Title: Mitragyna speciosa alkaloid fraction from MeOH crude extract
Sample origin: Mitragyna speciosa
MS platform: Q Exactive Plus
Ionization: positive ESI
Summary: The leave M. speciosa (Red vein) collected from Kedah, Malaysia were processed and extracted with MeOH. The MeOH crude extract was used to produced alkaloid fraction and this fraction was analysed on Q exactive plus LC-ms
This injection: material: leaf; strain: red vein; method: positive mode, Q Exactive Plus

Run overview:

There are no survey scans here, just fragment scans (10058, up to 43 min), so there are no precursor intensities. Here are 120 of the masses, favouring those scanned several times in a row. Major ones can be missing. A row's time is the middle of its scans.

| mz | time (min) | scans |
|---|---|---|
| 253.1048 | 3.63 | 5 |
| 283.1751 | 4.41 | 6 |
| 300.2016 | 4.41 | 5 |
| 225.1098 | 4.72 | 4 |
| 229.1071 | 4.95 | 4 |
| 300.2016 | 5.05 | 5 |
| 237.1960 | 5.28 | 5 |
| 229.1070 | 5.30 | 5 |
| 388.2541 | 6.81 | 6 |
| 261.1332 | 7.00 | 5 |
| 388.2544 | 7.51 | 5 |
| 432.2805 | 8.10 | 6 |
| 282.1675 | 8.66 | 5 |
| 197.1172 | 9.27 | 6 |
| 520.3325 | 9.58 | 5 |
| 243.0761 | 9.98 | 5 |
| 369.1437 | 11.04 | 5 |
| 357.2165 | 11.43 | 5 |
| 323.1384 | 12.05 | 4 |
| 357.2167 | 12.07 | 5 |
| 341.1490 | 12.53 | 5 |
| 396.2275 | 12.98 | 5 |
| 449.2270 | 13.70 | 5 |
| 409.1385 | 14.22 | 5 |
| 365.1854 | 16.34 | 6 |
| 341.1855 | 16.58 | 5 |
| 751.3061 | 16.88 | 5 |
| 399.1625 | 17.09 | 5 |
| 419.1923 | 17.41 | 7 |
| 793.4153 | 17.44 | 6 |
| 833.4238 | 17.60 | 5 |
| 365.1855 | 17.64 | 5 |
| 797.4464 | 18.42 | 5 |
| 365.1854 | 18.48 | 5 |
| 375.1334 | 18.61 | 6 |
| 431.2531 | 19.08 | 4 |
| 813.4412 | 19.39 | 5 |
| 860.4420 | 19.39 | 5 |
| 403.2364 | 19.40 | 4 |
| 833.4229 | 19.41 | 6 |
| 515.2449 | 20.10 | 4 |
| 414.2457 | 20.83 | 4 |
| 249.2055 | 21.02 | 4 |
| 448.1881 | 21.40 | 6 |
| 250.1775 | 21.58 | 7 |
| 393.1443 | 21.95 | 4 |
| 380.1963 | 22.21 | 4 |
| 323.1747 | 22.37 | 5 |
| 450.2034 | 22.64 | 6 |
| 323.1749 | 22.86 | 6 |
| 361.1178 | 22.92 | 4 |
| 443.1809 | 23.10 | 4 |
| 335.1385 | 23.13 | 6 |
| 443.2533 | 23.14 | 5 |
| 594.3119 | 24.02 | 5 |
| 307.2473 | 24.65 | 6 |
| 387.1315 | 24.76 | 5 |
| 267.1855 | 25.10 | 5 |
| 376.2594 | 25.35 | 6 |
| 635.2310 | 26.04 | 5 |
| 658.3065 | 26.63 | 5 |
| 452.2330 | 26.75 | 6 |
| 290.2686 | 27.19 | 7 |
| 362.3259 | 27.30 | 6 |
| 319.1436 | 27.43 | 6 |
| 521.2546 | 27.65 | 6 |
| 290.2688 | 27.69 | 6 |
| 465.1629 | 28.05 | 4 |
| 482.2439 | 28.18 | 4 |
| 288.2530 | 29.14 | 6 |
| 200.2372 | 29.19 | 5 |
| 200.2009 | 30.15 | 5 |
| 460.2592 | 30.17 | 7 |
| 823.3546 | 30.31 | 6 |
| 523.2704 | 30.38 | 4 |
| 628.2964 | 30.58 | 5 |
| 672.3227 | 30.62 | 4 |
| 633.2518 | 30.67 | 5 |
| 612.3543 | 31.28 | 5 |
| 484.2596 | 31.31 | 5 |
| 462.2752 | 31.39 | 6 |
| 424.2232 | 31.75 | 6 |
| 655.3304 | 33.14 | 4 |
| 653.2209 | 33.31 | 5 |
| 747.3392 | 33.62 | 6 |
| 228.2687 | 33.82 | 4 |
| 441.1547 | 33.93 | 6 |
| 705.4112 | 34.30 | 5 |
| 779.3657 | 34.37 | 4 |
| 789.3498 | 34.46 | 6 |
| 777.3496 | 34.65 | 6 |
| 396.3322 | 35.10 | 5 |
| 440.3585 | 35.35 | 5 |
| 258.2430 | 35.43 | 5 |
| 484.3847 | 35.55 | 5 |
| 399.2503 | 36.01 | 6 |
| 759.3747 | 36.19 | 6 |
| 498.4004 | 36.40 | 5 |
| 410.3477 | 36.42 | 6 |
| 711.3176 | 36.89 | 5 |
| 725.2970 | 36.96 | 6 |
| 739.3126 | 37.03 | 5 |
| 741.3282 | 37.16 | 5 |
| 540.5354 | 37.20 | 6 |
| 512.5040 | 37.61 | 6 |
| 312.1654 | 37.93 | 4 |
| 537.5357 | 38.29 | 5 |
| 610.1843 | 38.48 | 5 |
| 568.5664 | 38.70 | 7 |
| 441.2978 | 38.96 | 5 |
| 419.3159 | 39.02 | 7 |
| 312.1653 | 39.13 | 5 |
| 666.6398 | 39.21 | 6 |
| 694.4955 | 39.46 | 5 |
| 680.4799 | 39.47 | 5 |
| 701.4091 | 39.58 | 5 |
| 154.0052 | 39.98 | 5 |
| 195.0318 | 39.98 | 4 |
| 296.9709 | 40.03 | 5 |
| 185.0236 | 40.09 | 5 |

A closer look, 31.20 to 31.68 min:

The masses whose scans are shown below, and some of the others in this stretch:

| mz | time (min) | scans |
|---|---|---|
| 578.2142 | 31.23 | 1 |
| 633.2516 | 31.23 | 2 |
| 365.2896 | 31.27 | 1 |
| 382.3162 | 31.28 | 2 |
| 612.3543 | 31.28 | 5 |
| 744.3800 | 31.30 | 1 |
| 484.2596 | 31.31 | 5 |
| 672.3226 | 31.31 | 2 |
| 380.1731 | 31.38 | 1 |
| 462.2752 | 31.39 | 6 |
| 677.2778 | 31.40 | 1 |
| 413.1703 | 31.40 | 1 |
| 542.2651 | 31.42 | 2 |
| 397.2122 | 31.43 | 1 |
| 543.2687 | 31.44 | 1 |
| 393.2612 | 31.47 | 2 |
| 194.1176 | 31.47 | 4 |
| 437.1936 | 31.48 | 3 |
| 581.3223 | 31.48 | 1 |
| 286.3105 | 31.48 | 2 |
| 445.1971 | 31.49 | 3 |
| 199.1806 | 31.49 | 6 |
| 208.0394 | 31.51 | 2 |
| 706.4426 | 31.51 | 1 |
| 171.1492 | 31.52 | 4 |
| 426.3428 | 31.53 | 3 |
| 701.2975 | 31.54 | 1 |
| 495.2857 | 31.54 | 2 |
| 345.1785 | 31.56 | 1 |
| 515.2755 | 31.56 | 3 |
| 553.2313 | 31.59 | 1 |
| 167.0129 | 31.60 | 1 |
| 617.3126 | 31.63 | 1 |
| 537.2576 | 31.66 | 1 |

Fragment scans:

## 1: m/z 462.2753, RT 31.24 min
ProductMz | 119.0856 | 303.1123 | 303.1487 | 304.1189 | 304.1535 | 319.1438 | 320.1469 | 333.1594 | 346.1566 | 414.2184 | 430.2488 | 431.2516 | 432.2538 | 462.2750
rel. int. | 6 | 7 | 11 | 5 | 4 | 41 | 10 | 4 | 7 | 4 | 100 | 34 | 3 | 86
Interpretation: Tentative composition C28H36N3O3+. (p = 0.86).
Peaks: 119.0856: C9H11+ | 303.1123: C19H15N2O2+ | 303.1487: C20H19N2O+ | 319.1438: C20H19N2O2+ | 333.1594: C21H21N2O2+ | 414.2184: C26H28N3O2+ | 430.2488: C27H32N3O2+ (CH4O lost) | 462.2750: C28H36N3O3+ (precursor)

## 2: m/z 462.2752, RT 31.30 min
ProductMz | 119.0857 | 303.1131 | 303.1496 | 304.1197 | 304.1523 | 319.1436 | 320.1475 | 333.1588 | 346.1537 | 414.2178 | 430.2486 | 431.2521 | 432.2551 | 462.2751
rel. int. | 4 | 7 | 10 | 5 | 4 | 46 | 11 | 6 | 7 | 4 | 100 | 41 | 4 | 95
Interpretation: Tentative composition C28H36N3O3+. (p = 0.86).
Peaks: 119.0857: C9H11+ | 303.1131: C19H15N2O2+ | 303.1496: C20H19N2O+ | 319.1436: C20H19N2O2+ | 333.1588: C21H21N2O2+ | 346.1537: C21H20N3O2+ | 430.2486: C27H32N3O2+ (CH4O lost) | 462.2751: C28H36N3O3+ (precursor)

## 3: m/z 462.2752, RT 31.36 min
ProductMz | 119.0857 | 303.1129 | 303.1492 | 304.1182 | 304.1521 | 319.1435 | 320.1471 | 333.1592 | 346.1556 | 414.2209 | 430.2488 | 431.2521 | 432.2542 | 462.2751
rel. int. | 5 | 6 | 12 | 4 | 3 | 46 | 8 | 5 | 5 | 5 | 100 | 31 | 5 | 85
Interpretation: Tentative composition C28H36N3O3+. (p = 0.86).
Peaks: 119.0857: C9H11+ | 303.1129: C19H15N2O2+ | 303.1492: C20H19N2O+ | 319.1435: C20H19N2O2+ | 333.1592: C21H21N2O2+ | 346.1556: C21H20N3O2+ | 430.2488: C27H32N3O2+ (CH4O lost) | 462.2751: C28H36N3O3+ (precursor)

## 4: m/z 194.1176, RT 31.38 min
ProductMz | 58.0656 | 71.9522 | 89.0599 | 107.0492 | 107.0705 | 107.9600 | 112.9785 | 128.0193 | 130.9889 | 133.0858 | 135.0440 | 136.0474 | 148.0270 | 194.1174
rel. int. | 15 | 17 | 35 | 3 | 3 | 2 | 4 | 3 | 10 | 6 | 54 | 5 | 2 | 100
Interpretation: Tentative composition C11H16NO2+. The call may need more than this one scan. (p = 0.76).
Peaks: 58.0656: C3H8N+ | 107.0492: C7H7O+ (C4H9NO lost) | 135.0440: C8H7O2+ (C3H9N lost) | 194.1174: C11H16NO2+ (precursor)

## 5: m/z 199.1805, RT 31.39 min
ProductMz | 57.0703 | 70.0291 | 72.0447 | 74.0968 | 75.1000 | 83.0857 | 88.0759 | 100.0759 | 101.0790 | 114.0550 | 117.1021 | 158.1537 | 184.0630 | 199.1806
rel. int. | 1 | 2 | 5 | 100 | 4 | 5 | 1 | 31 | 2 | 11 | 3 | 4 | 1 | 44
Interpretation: C11H23N2O+; most likely C11H22N2O as [M+H]+. No structure assigned. (p = 0.94).
Peaks: 72.0447: C3H6NO+ | 74.0968: C4H12N+ | 83.0857: C6H11+ | 100.0759: C5H10NO+ (C6H13N lost) | 158.1537: C9H20NO+ (C2H3N lost) | 199.1806: C11H23N2O+ (precursor)
Candidates for C11H22N2O [M+H]+, with the chance of each: 3-cyclohexyl-1,1-diethylurea, CCN(CC)C(=O)NC1CCCCC1: 0.20 | not listed: 0.80

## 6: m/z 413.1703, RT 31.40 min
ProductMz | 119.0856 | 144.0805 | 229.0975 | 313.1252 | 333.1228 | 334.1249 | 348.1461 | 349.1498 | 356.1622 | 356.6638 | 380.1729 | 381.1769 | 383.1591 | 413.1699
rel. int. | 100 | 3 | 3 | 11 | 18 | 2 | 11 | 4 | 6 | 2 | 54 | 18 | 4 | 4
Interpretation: Tentative composition C22H25N2O6+. May be an in-source fragment. (p = 0.82).
Peaks: 119.0856: C9H11+ | 333.1228: C20H17N2O3+ | 348.1461: C18H22NO6+ (C4H3N lost) | 413.1699: C22H25N2O6+ (precursor)

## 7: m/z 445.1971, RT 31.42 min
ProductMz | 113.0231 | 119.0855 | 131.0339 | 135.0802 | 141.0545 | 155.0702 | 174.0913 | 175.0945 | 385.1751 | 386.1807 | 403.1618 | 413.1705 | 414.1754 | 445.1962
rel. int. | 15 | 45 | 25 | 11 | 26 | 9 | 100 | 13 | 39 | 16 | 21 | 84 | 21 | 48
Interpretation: C23H29N2O7+; most likely C23H28N2O7 as [M+H]+. No structure assigned. (p = 0.98).
Peaks: 113.0231: C5H5O3+ | 119.0855: C9H11+ | 131.0339: C5H7O4+ | 135.0802: C9H11O+ | 141.0545: C7H9O3+ | 155.0702: C8H11O3+ | 174.0913: C11H12NO+ | 385.1751: C21H25N2O5+ (C2H4O2 lost) | 403.1618: C21H25NO7+• | 413.1705: C22H25N2O6+ (CH4O lost) | 445.1962: C23H29N2O7+ (precursor)

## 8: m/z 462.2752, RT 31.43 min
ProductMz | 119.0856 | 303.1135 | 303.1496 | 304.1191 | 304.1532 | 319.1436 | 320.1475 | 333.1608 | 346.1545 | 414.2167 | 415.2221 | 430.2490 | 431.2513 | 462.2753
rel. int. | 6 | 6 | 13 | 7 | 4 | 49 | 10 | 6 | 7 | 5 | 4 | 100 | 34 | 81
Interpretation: Tentative composition C28H36N3O3+. (p = 0.86).
Peaks: 119.0856: C9H11+ | 303.1135: C19H15N2O2+ | 303.1496: C20H19N2O+ | 319.1436: C20H19N2O2+ | 333.1608: C21H21N2O2+ | 346.1545: C21H20N3O2+ | 414.2167: C26H28N3O2+ | 430.2490: C27H32N3O2+ (CH4O lost) | 462.2753: C28H36N3O3+ (precursor)

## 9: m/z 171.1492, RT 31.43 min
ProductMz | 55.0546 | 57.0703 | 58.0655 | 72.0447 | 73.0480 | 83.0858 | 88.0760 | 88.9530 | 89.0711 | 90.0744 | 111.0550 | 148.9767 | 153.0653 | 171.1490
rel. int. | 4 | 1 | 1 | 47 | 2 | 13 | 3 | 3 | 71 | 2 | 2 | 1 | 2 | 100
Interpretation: C9H19N2O+; most likely C9H18N2O as [M+H]+. No structure assigned. (p = 0.90).
Peaks: 55.0546: C4H7+ | 72.0447: C3H6NO+ (C6H13N lost) | 83.0858: C6H11+ (C3H8N2O lost) | 89.0711: C3H9N2O+ (C6H10 lost) | 171.1490: C9H19N2O+ (precursor)
Candidates for C9H18N2O [M+H]+, with the chance of each: 3-Cyclohexyl-1,1-dimethylurea, CN(C)C(=O)NC1CCCCC1: 0.14 | not listed: 0.86

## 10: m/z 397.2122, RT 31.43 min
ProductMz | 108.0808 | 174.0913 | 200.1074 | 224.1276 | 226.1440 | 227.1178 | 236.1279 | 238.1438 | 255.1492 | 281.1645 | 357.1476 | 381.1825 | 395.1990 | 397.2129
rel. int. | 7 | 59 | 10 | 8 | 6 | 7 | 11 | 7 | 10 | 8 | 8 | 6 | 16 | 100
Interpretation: C23H29N2O4+; most likely C23H28N2O4 as [M+H]+. No structure assigned. (p = 0.91).
Peaks: 108.0808: C7H10N+ | 174.0913: C11H12NO+ | 200.1074: C13H14NO+ | 224.1276: C12H18NO3+ | 226.1440: C12H20NO3+ | 227.1178: C14H15N2O+ | 236.1279: C13H18NO3+ | 238.1438: C13H20NO3+ | 255.1492: C16H19N2O+ | 281.1645: C18H21N2O+ | 381.1825: C22H25N2O4+ (CH4 lost) | 397.2129: C23H29N2O4+ (precursor)
Candidates for C23H28N2O4 [M+H]+, with the chance of each: Paynantheine, C=CC1CN2CCc3c([nH]c4cccc(OC)c34)C2CC1C(=COC)C(=O)OC: 0.44 | not listed: 0.56

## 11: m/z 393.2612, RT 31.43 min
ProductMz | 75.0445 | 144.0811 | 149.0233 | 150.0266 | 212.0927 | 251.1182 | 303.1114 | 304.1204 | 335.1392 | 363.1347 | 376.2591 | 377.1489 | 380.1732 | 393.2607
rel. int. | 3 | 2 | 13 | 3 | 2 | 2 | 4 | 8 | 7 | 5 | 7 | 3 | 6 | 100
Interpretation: Fragments with one fitting formula: 144.0811 C10H10N+, 75.0445 C3H7O2+.

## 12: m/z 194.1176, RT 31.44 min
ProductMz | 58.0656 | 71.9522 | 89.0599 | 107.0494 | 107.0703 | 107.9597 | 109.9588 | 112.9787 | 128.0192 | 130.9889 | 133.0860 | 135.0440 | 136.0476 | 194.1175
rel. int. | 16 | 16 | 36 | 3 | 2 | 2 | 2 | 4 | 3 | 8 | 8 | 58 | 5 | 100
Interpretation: Tentative composition C11H16NO2+. The call may need more than this one scan. (p = 0.76).
Peaks: 58.0656: C3H8N+ | 107.0494: C7H7O+ (C4H9NO lost) | 135.0440: C8H7O2+ (C3H9N lost) | 194.1175: C11H16NO2+ (precursor)

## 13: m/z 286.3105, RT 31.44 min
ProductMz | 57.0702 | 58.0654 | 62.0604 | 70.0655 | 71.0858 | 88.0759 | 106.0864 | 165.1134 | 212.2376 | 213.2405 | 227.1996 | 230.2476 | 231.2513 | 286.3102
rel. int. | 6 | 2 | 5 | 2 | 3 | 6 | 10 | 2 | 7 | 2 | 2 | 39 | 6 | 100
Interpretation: C18H40NO+; most likely C18H39NO as [M+H]+. No structure assigned. (p = 0.90).
Peaks: 57.0702: C4H9+ | 58.0654: C3H8N+ | 62.0604: C2H8NO+ | 70.0655: C4H8N+ | 71.0858: C5H11+ | 88.0759: C4H10NO+ | 212.2376: C14H30N+ (C4H10O lost) | 230.2476: C14H32NO+ (C4H8 lost) | 286.3102: C18H40NO+ (precursor)

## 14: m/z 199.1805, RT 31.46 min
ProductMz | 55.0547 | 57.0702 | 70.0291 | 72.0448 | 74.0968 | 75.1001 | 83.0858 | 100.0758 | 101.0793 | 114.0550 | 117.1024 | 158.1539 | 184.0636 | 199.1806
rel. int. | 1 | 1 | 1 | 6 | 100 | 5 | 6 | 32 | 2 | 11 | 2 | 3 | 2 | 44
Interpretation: C11H23N2O+; most likely C11H22N2O as [M+H]+. No structure assigned. (p = 0.95). Likely class: Organic carbonic acids and derivatives.
Peaks: 72.0448: C3H6NO+ | 74.0968: C4H12N+ | 83.0858: C6H11+ | 100.0758: C5H10NO+ (C6H13N lost) | 199.1806: C11H23N2O+ (precursor)
Candidates for C11H22N2O [M+H]+, with the chance of each: 3-cyclohexyl-1,1-diethylurea, CCN(CC)C(=O)NC1CCCCC1: 0.20 | not listed: 0.80

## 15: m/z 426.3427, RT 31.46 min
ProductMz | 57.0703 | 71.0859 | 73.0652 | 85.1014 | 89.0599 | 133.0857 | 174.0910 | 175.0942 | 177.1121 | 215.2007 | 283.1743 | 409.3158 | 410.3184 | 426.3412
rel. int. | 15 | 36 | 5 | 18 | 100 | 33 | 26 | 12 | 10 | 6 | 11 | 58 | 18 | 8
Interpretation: Tentatively CCCCCCCCCOCCOCCOCCOCCOCCOCCO (C21H44O7, [M+NH4]+). (p = 0.61). Likely class: Organooxygen compounds.
Peaks: 57.0703: C4H9+ | 71.0859: C5H11+ | 73.0652: C4H9O+ | 85.1014: C6H13+ | 89.0599: C4H9O2+ | 133.0857: C6H13O3+ | 177.1121: C8H17O4+ | 215.2007: C13H27O2+ | 283.1743: C12H27O7+ | 409.3158: C21H45O7+ (NH3 lost) | 426.3412: C21H48NO7+ (precursor)
Candidates for C21H44O7 [M+NH4]+, with the chance of each: CCCCCCCCCOCCOCCOCCOCCOCCOCCO: 0.61 | not listed: 0.39

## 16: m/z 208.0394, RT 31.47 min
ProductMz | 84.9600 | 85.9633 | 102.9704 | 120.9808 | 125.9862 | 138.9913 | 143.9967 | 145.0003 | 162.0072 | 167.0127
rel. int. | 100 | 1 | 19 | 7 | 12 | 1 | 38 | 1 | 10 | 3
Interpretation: Likely calcium adduct ion: CaC7H10N3O2+. (p = 0.80)

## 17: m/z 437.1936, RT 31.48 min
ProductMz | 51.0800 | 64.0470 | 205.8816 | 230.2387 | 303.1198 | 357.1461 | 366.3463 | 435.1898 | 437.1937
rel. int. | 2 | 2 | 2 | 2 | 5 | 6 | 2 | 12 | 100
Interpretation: Tentative composition C24H30NaO6+.

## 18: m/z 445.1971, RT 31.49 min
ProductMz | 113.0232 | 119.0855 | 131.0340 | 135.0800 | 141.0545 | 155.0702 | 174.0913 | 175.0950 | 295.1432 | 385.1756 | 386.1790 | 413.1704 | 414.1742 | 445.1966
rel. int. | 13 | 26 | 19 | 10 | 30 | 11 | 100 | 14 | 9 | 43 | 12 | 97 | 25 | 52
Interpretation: C23H29N2O7+; most likely C23H28N2O7 as [M+H]+. No structure assigned. (p = 0.98).
Peaks: 113.0232: C5H5O3+ | 119.0855: C9H11+ | 131.0340: C5H7O4+ | 135.0800: C9H11O+ | 141.0545: C7H9O3+ | 155.0702: C8H11O3+ | 174.0913: C11H12NO+ | 295.1432: C18H19N2O2+ | 385.1756: C21H25N2O5+ (C2H4O2 lost) | 413.1704: C22H25N2O6+ (CH4O lost) | 445.1966: C23H29N2O7+ (precursor)

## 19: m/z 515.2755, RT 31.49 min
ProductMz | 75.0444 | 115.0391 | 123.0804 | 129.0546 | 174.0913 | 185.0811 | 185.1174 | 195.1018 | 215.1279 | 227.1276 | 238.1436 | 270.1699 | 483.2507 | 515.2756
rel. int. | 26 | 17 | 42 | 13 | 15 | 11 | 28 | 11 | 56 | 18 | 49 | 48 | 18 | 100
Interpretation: Tentative composition C28H39N2O7+. (p = 0.50).
Peaks: 75.0444: C3H7O2+ | 115.0391: C5H7O3+ | 123.0804: C8H11O+ | 129.0546: C6H9O3+ | 174.0913: C11H12NO+ | 185.0811: C9H13O4+ | 185.1174: C10H17O3+ | 195.1018: C11H15O3+ | 215.1279: C11H19O4+ | 227.1276: C12H19O4+ | 238.1436: C13H20NO3+ | 270.1699: C14H24NO4+ | 483.2507: C27H35N2O6+ (CH4O lost) | 515.2756: C28H39N2O7+ (precursor)

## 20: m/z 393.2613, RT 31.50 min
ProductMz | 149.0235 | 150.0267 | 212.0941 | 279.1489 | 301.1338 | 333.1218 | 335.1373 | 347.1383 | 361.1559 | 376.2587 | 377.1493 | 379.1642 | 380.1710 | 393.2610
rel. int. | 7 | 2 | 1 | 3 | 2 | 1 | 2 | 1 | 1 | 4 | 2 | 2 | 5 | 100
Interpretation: No confident match or formula.

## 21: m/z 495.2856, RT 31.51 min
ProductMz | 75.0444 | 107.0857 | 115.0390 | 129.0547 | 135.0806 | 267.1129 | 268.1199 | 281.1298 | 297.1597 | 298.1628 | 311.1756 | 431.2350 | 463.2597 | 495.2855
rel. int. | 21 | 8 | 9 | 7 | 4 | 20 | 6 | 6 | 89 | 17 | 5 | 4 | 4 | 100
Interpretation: Fragments with one fitting formula: 115.0390 C5H7O3+, 107.0857 C8H11+, 75.0444 C3H7O2+.

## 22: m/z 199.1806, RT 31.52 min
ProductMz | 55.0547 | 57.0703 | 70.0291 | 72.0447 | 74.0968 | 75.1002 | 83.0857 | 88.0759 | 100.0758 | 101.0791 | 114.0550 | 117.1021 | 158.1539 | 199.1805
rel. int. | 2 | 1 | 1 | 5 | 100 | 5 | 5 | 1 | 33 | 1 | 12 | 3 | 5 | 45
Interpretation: C11H23N2O+; most likely C11H22N2O as [M+H]+. No structure assigned. (p = 0.94).
Peaks: 72.0447: C3H6NO+ | 74.0968: C4H12N+ | 83.0857: C6H11+ | 100.0758: C5H10NO+ (C6H13N lost) | 158.1539: C9H20NO+ (C2H3N lost) | 199.1805: C11H23N2O+ (precursor)
Candidates for C11H22N2O [M+H]+, with the chance of each: 3-cyclohexyl-1,1-diethylurea, CCN(CC)C(=O)NC1CCCCC1: 0.20 | not listed: 0.80

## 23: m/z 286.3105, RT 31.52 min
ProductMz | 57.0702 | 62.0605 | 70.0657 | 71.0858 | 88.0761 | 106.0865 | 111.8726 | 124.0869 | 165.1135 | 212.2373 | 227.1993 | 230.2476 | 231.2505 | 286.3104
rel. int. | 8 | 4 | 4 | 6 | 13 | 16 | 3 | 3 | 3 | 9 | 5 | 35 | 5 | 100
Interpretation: Precursor loses C4H8 to 230.2476. Fragments with one fitting formula: 88.0761 C4H10NO+, 71.0858 C5H11+, 70.0657 C4H8N+, 62.0605 C2H8NO+, 57.0702 C4H9+.

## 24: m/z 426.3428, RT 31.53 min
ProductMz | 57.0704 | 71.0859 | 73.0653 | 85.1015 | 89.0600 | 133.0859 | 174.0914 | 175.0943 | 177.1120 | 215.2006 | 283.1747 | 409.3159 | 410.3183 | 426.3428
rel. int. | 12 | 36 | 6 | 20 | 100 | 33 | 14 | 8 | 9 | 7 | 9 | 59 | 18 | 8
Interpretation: Tentatively CCCCCCCCCOCCOCCOCCOCCOCCOCCO (C21H44O7, [M+NH4]+). (p = 0.62).
Peaks: 57.0704: C4H9+ | 71.0859: C5H11+ | 73.0653: C4H9O+ | 85.1015: C6H13+ | 89.0600: C4H9O2+ | 133.0859: C6H13O3+ | 177.1120: C8H17O4+ | 215.2006: C13H27O2+ | 283.1747: C12H27O7+ | 409.3159: C21H45O7+ (NH3 lost) | 426.3428: C21H48NO7+ (precursor)
Candidates for C21H44O7 [M+NH4]+, with the chance of each: CCCCCCCCCOCCOCCOCCOCCOCCOCCO: 0.62 | not listed: 0.38

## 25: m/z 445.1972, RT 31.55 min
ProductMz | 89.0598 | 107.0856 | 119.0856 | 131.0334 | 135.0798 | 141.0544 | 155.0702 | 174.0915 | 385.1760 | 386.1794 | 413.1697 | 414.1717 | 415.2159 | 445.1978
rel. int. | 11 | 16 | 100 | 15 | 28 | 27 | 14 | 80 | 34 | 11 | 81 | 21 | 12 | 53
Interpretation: C23H29N2O7+; most likely C23H28N2O7 as [M+H]+. No structure assigned. (p = 0.97).
Peaks: 89.0598: C4H9O2+ | 107.0856: C8H11+ | 119.0856: C9H11+ | 131.0334: C5H7O4+ | 135.0798: C9H11O+ | 141.0544: C7H9O3+ | 155.0702: C8H11O3+ | 174.0915: C11H12NO+ | 385.1760: C21H25N2O5+ (C2H4O2 lost) | 413.1697: C22H25N2O6+ (CH4O lost) | 445.1978: C23H29N2O7+ (precursor)

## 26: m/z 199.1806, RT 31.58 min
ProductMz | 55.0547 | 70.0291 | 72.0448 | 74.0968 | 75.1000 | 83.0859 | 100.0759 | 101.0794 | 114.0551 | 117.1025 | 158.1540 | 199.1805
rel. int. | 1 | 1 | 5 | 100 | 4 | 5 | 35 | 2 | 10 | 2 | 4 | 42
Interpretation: C11H23N2O+; most likely C11H22N2O as [M+H]+. No structure assigned. (p = 0.95).
Peaks: 72.0448: C3H6NO+ | 74.0968: C4H12N+ | 83.0859: C6H11+ | 100.0759: C5H10NO+ (C6H13N lost) | 199.1805: C11H23N2O+ (precursor)
Candidates for C11H22N2O [M+H]+, with the chance of each: 3-cyclohexyl-1,1-diethylurea, CCN(CC)C(=O)NC1CCCCC1: 0.20 | not listed: 0.80

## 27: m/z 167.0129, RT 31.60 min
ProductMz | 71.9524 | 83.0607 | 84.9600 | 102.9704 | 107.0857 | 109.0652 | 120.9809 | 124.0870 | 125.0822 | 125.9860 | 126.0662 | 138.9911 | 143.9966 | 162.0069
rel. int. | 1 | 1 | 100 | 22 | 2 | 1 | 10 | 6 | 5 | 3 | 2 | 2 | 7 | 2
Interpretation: Likely inorganic or metal-containing ion. (p = 0.80)

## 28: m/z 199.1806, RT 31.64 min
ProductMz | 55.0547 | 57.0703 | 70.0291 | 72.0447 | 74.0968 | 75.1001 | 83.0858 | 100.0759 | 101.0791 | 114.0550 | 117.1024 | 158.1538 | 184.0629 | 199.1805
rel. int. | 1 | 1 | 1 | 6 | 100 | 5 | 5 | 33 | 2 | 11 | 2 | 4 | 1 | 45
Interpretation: C11H23N2O+; most likely C11H22N2O as [M+H]+. No structure assigned. (p = 0.94).
Peaks: 72.0447: C3H6NO+ | 74.0968: C4H12N+ | 83.0858: C6H11+ | 100.0759: C5H10NO+ (C6H13N lost) | 199.1805: C11H23N2O+ (precursor)
Candidates for C11H22N2O [M+H]+, with the chance of each: 3-cyclohexyl-1,1-diethylurea, CCN(CC)C(=O)NC1CCCCC1: 0.20 | not listed: 0.80

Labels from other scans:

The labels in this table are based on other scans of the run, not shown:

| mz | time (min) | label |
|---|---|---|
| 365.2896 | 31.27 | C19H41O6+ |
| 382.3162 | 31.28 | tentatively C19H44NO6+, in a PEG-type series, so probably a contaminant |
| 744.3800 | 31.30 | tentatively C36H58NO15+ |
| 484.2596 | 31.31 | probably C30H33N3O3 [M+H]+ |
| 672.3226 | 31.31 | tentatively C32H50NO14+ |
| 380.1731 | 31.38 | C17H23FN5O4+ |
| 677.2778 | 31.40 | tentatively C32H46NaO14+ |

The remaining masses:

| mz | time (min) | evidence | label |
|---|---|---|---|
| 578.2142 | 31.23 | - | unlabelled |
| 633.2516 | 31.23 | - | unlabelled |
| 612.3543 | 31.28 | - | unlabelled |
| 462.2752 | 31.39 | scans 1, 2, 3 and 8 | tentatively C28H36N3O3+ |
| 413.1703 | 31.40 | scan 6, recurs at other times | tentatively C22H25N2O6+ (perhaps background, or a peak's tail) |
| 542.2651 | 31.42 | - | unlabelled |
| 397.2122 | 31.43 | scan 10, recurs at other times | probably C23H28N2O4 [M+H]+ (perhaps background, or a peak's tail) |
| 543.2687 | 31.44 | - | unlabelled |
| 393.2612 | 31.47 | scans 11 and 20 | unlabelled |
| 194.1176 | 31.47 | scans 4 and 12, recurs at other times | tentatively C11H16NO2+ (perhaps background, or a peak's tail) |
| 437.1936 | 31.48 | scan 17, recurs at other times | tentatively C24H30NaO6+ (perhaps background, or a peak's tail) |
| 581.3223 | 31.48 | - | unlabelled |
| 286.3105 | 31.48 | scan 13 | probably C18H39NO [M+H]+ |
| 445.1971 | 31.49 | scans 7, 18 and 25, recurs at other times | probably C23H28N2O7 [M+H]+ (perhaps background, or a peak's tail) |
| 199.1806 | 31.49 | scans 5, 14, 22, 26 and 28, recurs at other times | probably C11H22N2O [M+H]+ (perhaps background, or a peak's tail) |
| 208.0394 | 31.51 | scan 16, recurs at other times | probably a calcium adduct ion (perhaps background, or a peak's tail) |
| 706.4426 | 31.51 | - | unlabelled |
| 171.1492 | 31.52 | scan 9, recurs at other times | probably C9H18N2O [M+H]+ (perhaps background, or a peak's tail) |
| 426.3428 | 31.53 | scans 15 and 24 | tentatively CCCCCCCCCOCCOCCOCCOCCOCCOCCO, C21H44O7 [M+NH4]+, usually a lab contaminant |
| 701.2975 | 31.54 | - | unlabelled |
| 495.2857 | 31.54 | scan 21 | unlabelled |
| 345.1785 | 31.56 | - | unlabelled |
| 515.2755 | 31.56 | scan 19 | tentatively C28H39N2O7+ |
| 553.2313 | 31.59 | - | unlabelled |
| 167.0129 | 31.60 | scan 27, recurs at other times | probably an inorganic or metal-containing ion (perhaps background, or a peak's tail) |
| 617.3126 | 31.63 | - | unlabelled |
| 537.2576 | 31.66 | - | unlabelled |